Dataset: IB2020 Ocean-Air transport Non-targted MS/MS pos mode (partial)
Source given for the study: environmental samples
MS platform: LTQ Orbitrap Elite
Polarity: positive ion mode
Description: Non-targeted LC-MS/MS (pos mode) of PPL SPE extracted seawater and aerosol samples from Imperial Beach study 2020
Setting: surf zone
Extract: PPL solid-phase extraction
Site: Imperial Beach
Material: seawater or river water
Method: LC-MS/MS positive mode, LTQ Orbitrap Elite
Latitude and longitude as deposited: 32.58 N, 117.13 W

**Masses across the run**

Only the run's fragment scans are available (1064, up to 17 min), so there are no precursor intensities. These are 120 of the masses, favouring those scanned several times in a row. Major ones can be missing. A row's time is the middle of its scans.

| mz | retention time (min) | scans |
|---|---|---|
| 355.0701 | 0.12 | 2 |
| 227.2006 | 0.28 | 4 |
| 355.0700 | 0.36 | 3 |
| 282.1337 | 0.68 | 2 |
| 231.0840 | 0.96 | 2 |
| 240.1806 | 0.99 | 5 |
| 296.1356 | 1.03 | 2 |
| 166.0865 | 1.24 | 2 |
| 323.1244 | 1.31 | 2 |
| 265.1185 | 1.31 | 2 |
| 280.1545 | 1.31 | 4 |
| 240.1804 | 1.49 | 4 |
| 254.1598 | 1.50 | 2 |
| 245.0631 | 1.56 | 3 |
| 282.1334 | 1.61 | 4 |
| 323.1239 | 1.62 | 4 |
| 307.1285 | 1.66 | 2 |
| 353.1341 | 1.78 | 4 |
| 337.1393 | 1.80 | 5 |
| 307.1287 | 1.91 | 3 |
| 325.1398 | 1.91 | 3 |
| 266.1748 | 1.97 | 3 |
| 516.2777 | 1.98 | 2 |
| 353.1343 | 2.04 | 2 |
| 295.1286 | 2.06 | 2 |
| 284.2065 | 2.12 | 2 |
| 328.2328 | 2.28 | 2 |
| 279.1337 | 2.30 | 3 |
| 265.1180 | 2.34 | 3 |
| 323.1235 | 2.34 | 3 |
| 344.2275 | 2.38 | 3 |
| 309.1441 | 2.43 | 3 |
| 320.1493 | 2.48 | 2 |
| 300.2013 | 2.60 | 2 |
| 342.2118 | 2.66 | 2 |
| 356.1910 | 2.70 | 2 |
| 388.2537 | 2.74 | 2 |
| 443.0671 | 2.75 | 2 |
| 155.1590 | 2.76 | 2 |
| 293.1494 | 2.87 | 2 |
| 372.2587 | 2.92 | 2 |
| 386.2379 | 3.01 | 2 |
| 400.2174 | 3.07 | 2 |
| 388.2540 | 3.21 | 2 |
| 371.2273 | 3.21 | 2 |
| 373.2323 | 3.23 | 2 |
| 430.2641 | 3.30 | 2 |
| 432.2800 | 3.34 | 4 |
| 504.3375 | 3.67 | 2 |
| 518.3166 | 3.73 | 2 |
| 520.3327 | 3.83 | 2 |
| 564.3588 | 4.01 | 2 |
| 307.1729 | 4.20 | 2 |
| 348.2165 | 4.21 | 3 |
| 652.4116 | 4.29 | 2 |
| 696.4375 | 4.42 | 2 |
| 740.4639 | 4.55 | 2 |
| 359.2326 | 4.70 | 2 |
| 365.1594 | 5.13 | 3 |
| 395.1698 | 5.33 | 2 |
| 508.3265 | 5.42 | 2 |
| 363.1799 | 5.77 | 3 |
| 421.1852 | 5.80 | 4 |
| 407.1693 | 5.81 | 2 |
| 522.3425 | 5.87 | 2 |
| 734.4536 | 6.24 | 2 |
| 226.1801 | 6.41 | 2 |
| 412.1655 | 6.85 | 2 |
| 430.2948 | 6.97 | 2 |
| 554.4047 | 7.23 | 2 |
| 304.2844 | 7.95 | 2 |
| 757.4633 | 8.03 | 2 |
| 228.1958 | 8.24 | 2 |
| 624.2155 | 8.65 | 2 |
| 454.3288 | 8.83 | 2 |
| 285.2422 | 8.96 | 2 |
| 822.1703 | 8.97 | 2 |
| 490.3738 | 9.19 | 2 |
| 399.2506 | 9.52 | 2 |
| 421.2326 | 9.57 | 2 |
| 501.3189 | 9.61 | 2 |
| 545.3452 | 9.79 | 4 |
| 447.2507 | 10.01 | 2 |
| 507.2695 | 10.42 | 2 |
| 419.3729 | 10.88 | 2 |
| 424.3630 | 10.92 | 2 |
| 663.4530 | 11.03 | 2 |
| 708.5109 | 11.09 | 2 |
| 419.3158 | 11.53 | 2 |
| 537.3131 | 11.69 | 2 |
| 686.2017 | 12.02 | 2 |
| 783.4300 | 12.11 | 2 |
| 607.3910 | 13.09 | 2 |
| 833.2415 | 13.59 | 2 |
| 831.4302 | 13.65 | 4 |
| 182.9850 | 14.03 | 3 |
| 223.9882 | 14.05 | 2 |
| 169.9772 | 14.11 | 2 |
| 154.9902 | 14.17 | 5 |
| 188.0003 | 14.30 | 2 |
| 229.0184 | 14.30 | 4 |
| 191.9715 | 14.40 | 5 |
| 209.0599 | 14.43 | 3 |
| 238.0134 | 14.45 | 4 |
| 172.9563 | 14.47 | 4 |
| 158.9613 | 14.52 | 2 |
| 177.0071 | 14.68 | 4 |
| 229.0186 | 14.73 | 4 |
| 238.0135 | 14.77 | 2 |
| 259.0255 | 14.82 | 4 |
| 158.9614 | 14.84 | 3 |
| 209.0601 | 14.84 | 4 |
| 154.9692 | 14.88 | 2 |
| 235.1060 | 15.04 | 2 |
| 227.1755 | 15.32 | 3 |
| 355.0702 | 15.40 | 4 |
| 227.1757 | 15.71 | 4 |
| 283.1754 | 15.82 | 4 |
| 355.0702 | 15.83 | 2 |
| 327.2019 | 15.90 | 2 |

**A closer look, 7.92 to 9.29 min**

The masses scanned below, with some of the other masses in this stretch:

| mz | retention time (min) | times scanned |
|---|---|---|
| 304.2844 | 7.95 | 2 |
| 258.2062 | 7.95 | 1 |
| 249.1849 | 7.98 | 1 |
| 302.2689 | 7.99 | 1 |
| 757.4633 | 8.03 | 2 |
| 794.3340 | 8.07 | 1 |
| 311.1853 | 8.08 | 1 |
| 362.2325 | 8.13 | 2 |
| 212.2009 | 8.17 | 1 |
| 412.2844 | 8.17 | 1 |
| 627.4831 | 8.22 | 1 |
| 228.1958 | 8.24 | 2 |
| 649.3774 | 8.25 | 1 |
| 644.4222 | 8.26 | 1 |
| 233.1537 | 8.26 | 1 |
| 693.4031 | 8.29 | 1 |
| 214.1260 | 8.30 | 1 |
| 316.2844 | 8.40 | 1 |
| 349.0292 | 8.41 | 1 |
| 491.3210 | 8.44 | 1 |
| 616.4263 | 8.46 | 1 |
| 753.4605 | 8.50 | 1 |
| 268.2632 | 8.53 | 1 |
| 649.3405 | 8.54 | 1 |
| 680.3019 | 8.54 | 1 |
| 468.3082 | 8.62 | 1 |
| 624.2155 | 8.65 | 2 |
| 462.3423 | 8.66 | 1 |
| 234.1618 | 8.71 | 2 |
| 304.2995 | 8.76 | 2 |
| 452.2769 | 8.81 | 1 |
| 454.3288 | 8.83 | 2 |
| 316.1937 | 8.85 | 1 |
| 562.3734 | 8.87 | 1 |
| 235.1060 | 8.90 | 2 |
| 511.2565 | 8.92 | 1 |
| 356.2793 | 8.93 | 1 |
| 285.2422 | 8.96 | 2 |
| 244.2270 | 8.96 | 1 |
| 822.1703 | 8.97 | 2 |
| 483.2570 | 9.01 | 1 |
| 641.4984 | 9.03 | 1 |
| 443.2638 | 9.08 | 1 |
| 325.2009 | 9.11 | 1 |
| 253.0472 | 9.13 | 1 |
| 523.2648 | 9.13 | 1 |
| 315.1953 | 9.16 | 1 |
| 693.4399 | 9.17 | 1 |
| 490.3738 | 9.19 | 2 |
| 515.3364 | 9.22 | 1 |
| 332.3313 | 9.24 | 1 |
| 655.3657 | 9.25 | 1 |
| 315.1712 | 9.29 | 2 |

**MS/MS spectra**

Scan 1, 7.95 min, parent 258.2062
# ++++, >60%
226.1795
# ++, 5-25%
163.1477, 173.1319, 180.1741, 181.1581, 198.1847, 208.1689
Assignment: Ion C14H28NO3+, likely [M+H]+ of C14H27NO3; structure open. Confidence 0.97.
Peak formulas, by exact mass:
  163.1477 C12H19+
  173.1319 C13H17+
  180.1741 C12H22N+
  181.1581 C12H21O+
  198.1847 C12H24NO+
  208.1689 C13H22NO+
  226.1795 C13H24NO2+
Possible structures for C14H27NO3 [M+H]+ (probability):
  COC(=O)CCCCCCCCCCCC(N)=O (in silico) 0.09
  14-amino-14-oxotetradecanoic acid, NC(=O)CCCCCCCCCCCCC(=O)O (in silico) 0.03
  other 0.88

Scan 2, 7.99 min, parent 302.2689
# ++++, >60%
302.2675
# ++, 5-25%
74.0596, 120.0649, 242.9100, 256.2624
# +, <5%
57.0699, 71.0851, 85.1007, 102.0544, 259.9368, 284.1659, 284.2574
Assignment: Ion C17H36NO3+, likely [M+H]+ of C17H35NO3; structure open. Confidence 0.94. Likely class: Carboxylic acids and derivatives.
Peak formulas, by exact mass:
  57.0699 C4H9+
  71.0851 C5H11+
  74.0596 C3H8NO+
  85.1007 C6H13+
  102.0544 C4H8NO2+
  120.0649 C4H10NO3+
  256.2624 C16H34NO+
  284.2574 C17H34NO2+
  302.2675 C17H36NO3+ (precursor)

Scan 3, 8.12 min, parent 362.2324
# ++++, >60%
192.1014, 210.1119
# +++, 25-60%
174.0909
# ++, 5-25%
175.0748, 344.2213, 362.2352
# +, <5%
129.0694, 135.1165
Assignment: Ion C21H32NO4+, likely [M+H]+ of C21H31NO4; structure open. Confidence 0.72.
Peak formulas, by exact mass:
  129.0694 C10H9+
  135.1165 C10H15+
  174.0909 C11H12NO+
  175.0748 C11H11O2+
  192.1014 C11H14NO2+
  210.1119 C11H16NO3+
  344.2213 C21H30NO3+
  362.2352 C21H32NO4+ (precursor)

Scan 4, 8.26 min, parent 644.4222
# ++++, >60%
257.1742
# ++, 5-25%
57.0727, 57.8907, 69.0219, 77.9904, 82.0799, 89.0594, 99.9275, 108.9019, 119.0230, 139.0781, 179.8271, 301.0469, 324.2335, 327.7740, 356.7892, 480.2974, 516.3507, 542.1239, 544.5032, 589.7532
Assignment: Ion C30H62NO13+, likely [M+NH4]+ of C30H58O13; structure open. This scan alone may not settle the call. Confidence 0.87.
Peak formulas, by exact mass:
  89.0594 C4H9O2+
  257.1742 C14H25O4+
  516.3507 C27H50NO8+

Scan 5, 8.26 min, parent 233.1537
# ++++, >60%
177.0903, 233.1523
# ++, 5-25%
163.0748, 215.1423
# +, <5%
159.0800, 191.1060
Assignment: Ion formula C15H21O2+; adduct and structure open. Confidence 1.00.
Peak formulas, by exact mass:
  159.0800 C11H11O+
  163.0748 C10H11O2+
  177.0903 C11H13O2+
  191.1060 C12H15O2+
  215.1423 C15H19O+
  233.1523 C15H21O2+ (precursor)

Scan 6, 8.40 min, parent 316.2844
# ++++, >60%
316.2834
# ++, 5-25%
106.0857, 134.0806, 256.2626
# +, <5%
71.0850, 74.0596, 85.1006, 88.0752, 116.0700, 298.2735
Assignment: Ion C18H38NO3+, likely [M+H]+ of C18H37NO3; structure open. Confidence 0.76.
Peak formulas, by exact mass:
  71.0850 C5H11+
  74.0596 C3H8NO+
  85.1006 C6H13+
  88.0752 C4H10NO+
  106.0857 C4H12NO2+
  116.0700 C5H10NO2+
  134.0806 C5H12NO3+
  256.2626 C16H34NO+
  298.2735 C18H36NO2+
  316.2834 C18H38NO3+ (precursor)

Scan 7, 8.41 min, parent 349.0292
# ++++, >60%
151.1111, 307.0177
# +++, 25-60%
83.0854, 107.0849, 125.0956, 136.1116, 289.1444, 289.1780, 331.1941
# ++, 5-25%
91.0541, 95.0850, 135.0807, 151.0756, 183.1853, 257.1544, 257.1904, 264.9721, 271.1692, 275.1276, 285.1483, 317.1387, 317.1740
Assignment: Neutral losses: C2H2O to 307.0177. By mass alone: 136.1116 C9H14N+, 125.0956 C8H13O+, 107.0849 C8H11+, 95.0850 C7H11+, 91.0541 C7H7+, 83.0854 C6H11+. Commonly read as 91.0541 (benzyl or tropylium), though other structures fit. No formula scored well. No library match.

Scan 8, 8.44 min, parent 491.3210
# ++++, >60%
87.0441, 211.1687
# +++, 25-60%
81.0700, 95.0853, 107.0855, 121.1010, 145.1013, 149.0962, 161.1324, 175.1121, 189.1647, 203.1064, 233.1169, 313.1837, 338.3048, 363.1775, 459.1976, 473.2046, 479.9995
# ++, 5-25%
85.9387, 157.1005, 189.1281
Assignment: By mass alone: 161.1324 C12H17+, 157.1005 C12H13+, 121.1010 C9H13+, 107.0855 C8H11+, 95.0853 C7H11+, 87.0441 C4H7O2+, 81.0700 C6H9+. No formula scored well. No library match.

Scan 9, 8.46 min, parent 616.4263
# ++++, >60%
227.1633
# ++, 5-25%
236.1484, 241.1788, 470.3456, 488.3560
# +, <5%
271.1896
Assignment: Formula candidates: C29H62NO12+ 0.49. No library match.

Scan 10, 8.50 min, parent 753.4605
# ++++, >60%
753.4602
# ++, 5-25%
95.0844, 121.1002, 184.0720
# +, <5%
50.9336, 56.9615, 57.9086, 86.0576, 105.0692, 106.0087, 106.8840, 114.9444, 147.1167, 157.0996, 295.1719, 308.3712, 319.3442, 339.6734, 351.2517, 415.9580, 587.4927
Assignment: By mass alone: 147.1167 C11H15+, 121.1002 C9H13+, 105.0692 C8H9+. No formula scored well. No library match.

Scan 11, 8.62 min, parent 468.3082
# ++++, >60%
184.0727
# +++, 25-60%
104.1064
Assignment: LPC 14:0, C22H46NO7P, [M+H]+; lysophosphatidylcholine by its class-specific fragments. The spectrum gives chain length, not branching or attachment site.
Peak formulas, by exact mass:
  104.1064 C5H14NO+
  184.0727 C5H15NO4P+

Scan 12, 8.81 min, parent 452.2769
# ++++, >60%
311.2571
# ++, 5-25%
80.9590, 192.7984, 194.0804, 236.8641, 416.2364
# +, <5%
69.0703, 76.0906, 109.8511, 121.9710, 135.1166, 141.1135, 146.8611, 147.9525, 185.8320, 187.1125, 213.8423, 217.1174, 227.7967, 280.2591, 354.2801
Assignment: Fragments are those of a lysophosphatidylethanolamine. Mass fits LPE 16:1, C21H42NO7P, as [M+H]+.
Peak formulas, by exact mass:
  69.0703 C5H9+
  135.1166 C10H15+
  194.0804 C10H12NO3+
  311.2571 C19H35O3+

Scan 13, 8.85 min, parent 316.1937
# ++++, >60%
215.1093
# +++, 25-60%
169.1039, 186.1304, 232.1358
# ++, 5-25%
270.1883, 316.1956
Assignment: Ion C16H30NO3S+, likely [M+H]+ of C16H29NO3S; structure open. Confidence 0.93.
Peak formulas, by exact mass:
  169.1039 C10H17S+
  186.1304 C10H20NS+
  215.1093 C11H19O2S+
  232.1358 C11H22NO2S+
  270.1883 C15H28NOS+
  316.1956 C16H30NO3S+ (precursor)

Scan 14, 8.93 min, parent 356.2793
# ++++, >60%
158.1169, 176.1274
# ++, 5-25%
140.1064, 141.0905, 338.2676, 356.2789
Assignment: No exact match. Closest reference: a known compound, CC(C)CC1NC(=O)CCCCCCCC(C)OC(=O)CC1O ([M+H]+ 328.2482), shifted by +28.0313 (+C2H4). 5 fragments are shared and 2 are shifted. Likely C20H37NO4, observed as [M+H]+. The link is tentative.
Peak formulas, by exact mass:
  140.1064 C8H14NO+
  158.1169 C8H16NO2+
  176.1274 C8H18NO3+
  338.2676 C20H36NO3+
  356.2789 C20H38NO4+ (precursor)

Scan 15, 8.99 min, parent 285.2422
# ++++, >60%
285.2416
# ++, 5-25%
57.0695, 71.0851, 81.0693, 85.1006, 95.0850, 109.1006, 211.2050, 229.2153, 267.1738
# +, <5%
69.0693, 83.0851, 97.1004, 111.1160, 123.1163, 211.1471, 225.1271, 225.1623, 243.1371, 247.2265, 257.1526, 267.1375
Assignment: Ion formula C17H33O3+; adduct and structure open. Confidence 1.00.
Peak formulas, by exact mass:
  57.0695 C4H9+
  69.0693 C5H9+
  71.0851 C5H11+
  81.0693 C6H9+
  83.0851 C6H11+
  85.1006 C6H13+
  95.0850 C7H11+
  97.1004 C7H13+
  109.1006 C8H13+
  111.1160 C8H15+
  123.1163 C9H15+
  211.2050 C14H27O+
  229.2153 C14H29O2+
  247.2265 C14H31O3+
  285.2416 C17H33O3+ (precursor)

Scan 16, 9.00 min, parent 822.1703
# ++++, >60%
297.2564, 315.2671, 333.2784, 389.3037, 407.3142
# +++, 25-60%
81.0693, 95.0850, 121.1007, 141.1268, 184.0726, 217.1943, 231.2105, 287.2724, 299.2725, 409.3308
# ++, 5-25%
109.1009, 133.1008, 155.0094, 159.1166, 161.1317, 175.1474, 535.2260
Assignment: By mass alone: 161.1317 C12H17+, 159.1166 C12H15+, 141.1268 C9H17O+, 133.1008 C10H13+, 121.1007 C9H13+, 109.1009 C8H13+, 95.0850 C7H11+, 81.0693 C6H9+. No formula scored well. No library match.

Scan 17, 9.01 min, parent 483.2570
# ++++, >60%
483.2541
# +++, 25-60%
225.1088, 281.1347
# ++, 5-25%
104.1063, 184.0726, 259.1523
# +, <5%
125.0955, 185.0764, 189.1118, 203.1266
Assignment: Ion C23H40NaO9+, likely [M+Na]+ of C23H40O9; structure open. Confidence 0.96.
Peak formulas, by exact mass:
  125.0955 C8H13O+
  189.1118 C9H17O4+
  203.1266 C10H19O4+
  225.1088 C10H18NaO4+
  259.1523 C13H23O5+
  281.1347 C13H22NaO5+
  483.2541 C23H40NaO9+ (precursor)

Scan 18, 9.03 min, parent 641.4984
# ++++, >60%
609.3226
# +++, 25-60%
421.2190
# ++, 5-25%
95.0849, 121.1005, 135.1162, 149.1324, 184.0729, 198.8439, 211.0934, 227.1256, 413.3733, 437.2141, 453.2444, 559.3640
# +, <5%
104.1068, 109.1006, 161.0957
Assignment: Ion formula probably C37H69O8+. Much of the strong signal is not assigned to this ion.

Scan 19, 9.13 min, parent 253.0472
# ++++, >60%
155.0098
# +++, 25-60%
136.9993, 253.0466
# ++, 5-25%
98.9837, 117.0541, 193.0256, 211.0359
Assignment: Neutral losses: C2H4O2 to 193.0256. By mass alone: 117.0541 C5H9O3+. Formula candidates: C8H14O7P+ 0.45. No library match.

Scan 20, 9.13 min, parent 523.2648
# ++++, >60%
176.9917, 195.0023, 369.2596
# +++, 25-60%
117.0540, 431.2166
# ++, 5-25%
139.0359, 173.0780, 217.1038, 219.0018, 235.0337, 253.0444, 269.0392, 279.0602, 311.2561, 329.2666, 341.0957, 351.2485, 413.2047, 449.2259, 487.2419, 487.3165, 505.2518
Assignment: Tentatively the lipid LPG 16:0;O (C22H45O10P, [M+Na]+). Confidence 0.76.
Peak formulas, by exact mass:
  117.0540 C5H9O3+
  139.0359 C5H8NaO3+
  173.0780 C6H14NaO4+
  176.9917 C3H7NaO5P+
  195.0023 C3H9NaO6P+
  217.1038 C8H18NaO5+
  219.0018 C5H9NaO6P+
  235.0337 C6H13NaO6P+
  253.0444 C6H15NaO7P+
  269.0392 C6H15NaO8P+
  279.0602 C8H17NaO7P+
  311.2561 C19H35O3+
  329.2666 C19H37O4+
  341.0957 C10H23NaO9P+
  351.2485 C19H36NaO4+
  369.2596 C19H38NaO5+
  449.2259 C19H39NaO8P+
  505.2518 C22H43NaO9P+

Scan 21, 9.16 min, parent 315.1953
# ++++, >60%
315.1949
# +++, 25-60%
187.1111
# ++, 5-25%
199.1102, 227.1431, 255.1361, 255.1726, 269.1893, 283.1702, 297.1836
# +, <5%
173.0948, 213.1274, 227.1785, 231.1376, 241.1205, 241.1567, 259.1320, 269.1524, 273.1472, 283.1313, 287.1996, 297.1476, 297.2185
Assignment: Ion formula C20H27O3+; adduct and structure open. Confidence 1.00. Likely class: Prenol lipids.
Peak formulas, by exact mass:
  173.0948 C12H13O+
  187.1111 C13H15O+
  199.1102 C14H15O+
  213.1274 C15H17O+
  227.1785 C17H23+
  231.1376 C15H19O2+
  241.1205 C16H17O2+
  241.1567 C17H21O+
  255.1361 C17H19O2+
  255.1726 C18H23O+
  259.1320 C16H19O3+
  269.1524 C18H21O2+
  269.1893 C19H25O+
  273.1472 C17H21O3+
  287.1996 C19H27O2+
  297.1836 C20H25O2+
  315.1949 C20H27O3+ (precursor)

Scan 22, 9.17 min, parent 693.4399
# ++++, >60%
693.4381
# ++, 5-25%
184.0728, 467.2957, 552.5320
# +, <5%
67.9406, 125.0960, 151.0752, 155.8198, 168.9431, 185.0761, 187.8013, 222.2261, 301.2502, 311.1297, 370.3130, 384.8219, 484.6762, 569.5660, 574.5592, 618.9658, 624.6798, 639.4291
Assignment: By mass alone: 151.0752 C9H11O2+, 125.0960 C8H13O+. No formula scored well. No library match.

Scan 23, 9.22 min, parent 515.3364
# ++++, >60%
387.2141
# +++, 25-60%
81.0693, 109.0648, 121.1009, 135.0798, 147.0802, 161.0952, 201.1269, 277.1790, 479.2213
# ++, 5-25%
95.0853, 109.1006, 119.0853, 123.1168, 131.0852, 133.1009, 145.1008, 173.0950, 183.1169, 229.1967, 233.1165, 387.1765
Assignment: Ion formula C31H47O6+; adduct and structure open. Confidence 0.97.
Peak formulas, by exact mass:
  81.0693 C6H9+
  95.0853 C7H11+
  109.0648 C7H9O+
  109.1006 C8H13+
  119.0853 C9H11+
  121.1009 C9H13+
  123.1168 C9H15+
  131.0852 C10H11+
  133.1009 C10H13+
  135.0798 C9H11O+
  145.1008 C11H13+
  147.0802 C10H11O+
  161.0952 C11H13O+
  173.0950 C12H13O+
  183.1169 C14H15+
  201.1269 C14H17O+
  233.1165 C14H17O3+
  277.1790 C17H25O3+
  387.2141 C23H31O5+
Possible structures for C31H46O6 [M+H]+ (probability):
  Globostellatic acid D, G, COC(C=CC(C)=CC=CC(C)=C1C(=O)CC2C1(C)CCC1C2(C)CCC(O)C1(C)C(=O)O)C(C)(C)O 0.07
  CC1CCC2(C)CCC3(C)C(=CC(=O)C4C5(C)CCC(OC(=O)O)C(C)(C(=O)O)C5CCC43C)C2C1C 0.03
  other 0.90

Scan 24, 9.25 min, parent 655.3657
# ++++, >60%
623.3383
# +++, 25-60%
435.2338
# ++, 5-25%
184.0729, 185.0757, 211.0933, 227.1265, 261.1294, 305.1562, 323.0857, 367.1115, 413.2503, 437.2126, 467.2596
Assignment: Ion C32H56NaO12+, likely [M+Na]+ of C32H56O12; structure open. Confidence 0.93.
Peak formulas, by exact mass:
  211.0933 C9H16NaO4+
  227.1265 C12H19O4+
  261.1294 C10H22NaO6+
  305.1562 C12H26NaO7+
  435.2338 C22H36NaO7+
  437.2126 C21H34NaO8+
  467.2596 C23H40NaO8+
  623.3383 C31H52NaO11+

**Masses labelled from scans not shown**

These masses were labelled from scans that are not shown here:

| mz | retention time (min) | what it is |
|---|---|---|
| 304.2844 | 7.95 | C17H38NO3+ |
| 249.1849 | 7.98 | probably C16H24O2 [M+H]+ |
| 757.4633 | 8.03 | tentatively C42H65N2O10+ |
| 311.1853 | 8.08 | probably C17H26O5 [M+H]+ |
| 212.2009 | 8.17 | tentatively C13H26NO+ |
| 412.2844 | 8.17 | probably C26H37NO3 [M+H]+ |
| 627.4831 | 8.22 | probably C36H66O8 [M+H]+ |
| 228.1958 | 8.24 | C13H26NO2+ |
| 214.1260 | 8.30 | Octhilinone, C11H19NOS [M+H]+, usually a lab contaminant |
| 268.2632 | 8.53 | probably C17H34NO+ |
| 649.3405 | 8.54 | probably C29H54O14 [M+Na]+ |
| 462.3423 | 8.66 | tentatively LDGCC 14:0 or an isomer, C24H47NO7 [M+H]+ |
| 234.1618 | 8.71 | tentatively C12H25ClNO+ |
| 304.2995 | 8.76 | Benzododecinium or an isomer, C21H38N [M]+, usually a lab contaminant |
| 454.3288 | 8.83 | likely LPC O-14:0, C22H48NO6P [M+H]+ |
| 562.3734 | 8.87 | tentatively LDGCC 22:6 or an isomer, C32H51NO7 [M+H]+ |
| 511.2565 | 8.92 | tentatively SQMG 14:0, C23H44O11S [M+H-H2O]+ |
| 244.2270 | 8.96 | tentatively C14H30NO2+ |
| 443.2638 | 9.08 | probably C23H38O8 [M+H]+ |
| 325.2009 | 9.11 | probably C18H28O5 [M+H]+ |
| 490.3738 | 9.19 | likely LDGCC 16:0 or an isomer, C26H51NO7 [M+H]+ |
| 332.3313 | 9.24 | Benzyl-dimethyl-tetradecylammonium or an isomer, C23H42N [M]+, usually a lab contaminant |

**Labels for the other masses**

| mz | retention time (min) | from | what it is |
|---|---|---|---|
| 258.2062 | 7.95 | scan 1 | probably C14H27NO3 [M+H]+ |
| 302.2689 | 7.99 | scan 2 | probably C17H35NO3 [M+H]+ |
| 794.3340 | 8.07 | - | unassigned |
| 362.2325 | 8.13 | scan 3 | probably C21H31NO4 [M+H]+ |
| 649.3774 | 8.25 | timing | probably [M+Na]+ of the molecule that gives 644.4222 (C30H58O13) |
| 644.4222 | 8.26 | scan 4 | probably C30H58O13 [M+NH4]+ |
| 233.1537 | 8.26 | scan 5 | C15H21O2+ |
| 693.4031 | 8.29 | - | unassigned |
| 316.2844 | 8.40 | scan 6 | probably C18H37NO3 [M+H]+ |
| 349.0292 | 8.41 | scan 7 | unassigned |
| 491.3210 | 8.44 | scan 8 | unassigned |
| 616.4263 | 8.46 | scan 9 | unassigned |
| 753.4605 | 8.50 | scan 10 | unassigned |
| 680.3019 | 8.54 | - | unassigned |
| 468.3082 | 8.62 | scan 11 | LPC 14:0, C22H46NO7P [M+H]+ |
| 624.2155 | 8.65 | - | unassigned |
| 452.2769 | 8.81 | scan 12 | LPE 16:1, C21H42NO7P [M+H]+ |
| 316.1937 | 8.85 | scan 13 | probably C16H29NO3S [M+H]+ |
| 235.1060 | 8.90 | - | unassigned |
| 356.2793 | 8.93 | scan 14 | probably C20H37NO4 [M+H]+ |
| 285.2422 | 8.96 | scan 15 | C17H33O3+ |
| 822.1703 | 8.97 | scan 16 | unassigned |
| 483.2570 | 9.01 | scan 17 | probably C23H40O9 [M+Na]+ |
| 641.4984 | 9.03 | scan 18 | tentatively C37H69O8+ (the spectrum may be mixed) |
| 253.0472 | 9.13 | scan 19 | unassigned |
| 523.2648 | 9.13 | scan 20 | tentatively LPG 16:0;O, C22H45O10P [M+Na]+ |
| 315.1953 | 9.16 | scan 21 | C20H27O3+ |
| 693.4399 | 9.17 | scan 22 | unassigned |
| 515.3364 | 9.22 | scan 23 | C31H47O6+ |
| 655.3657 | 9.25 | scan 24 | probably C32H56O12 [M+Na]+ |
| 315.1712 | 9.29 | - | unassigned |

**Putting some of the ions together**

- At 8.26 min, 2 masses probably come from one molecule, C30H58O13: 644.4222 [M+NH4]+ and 649.3774 [M+Na]+.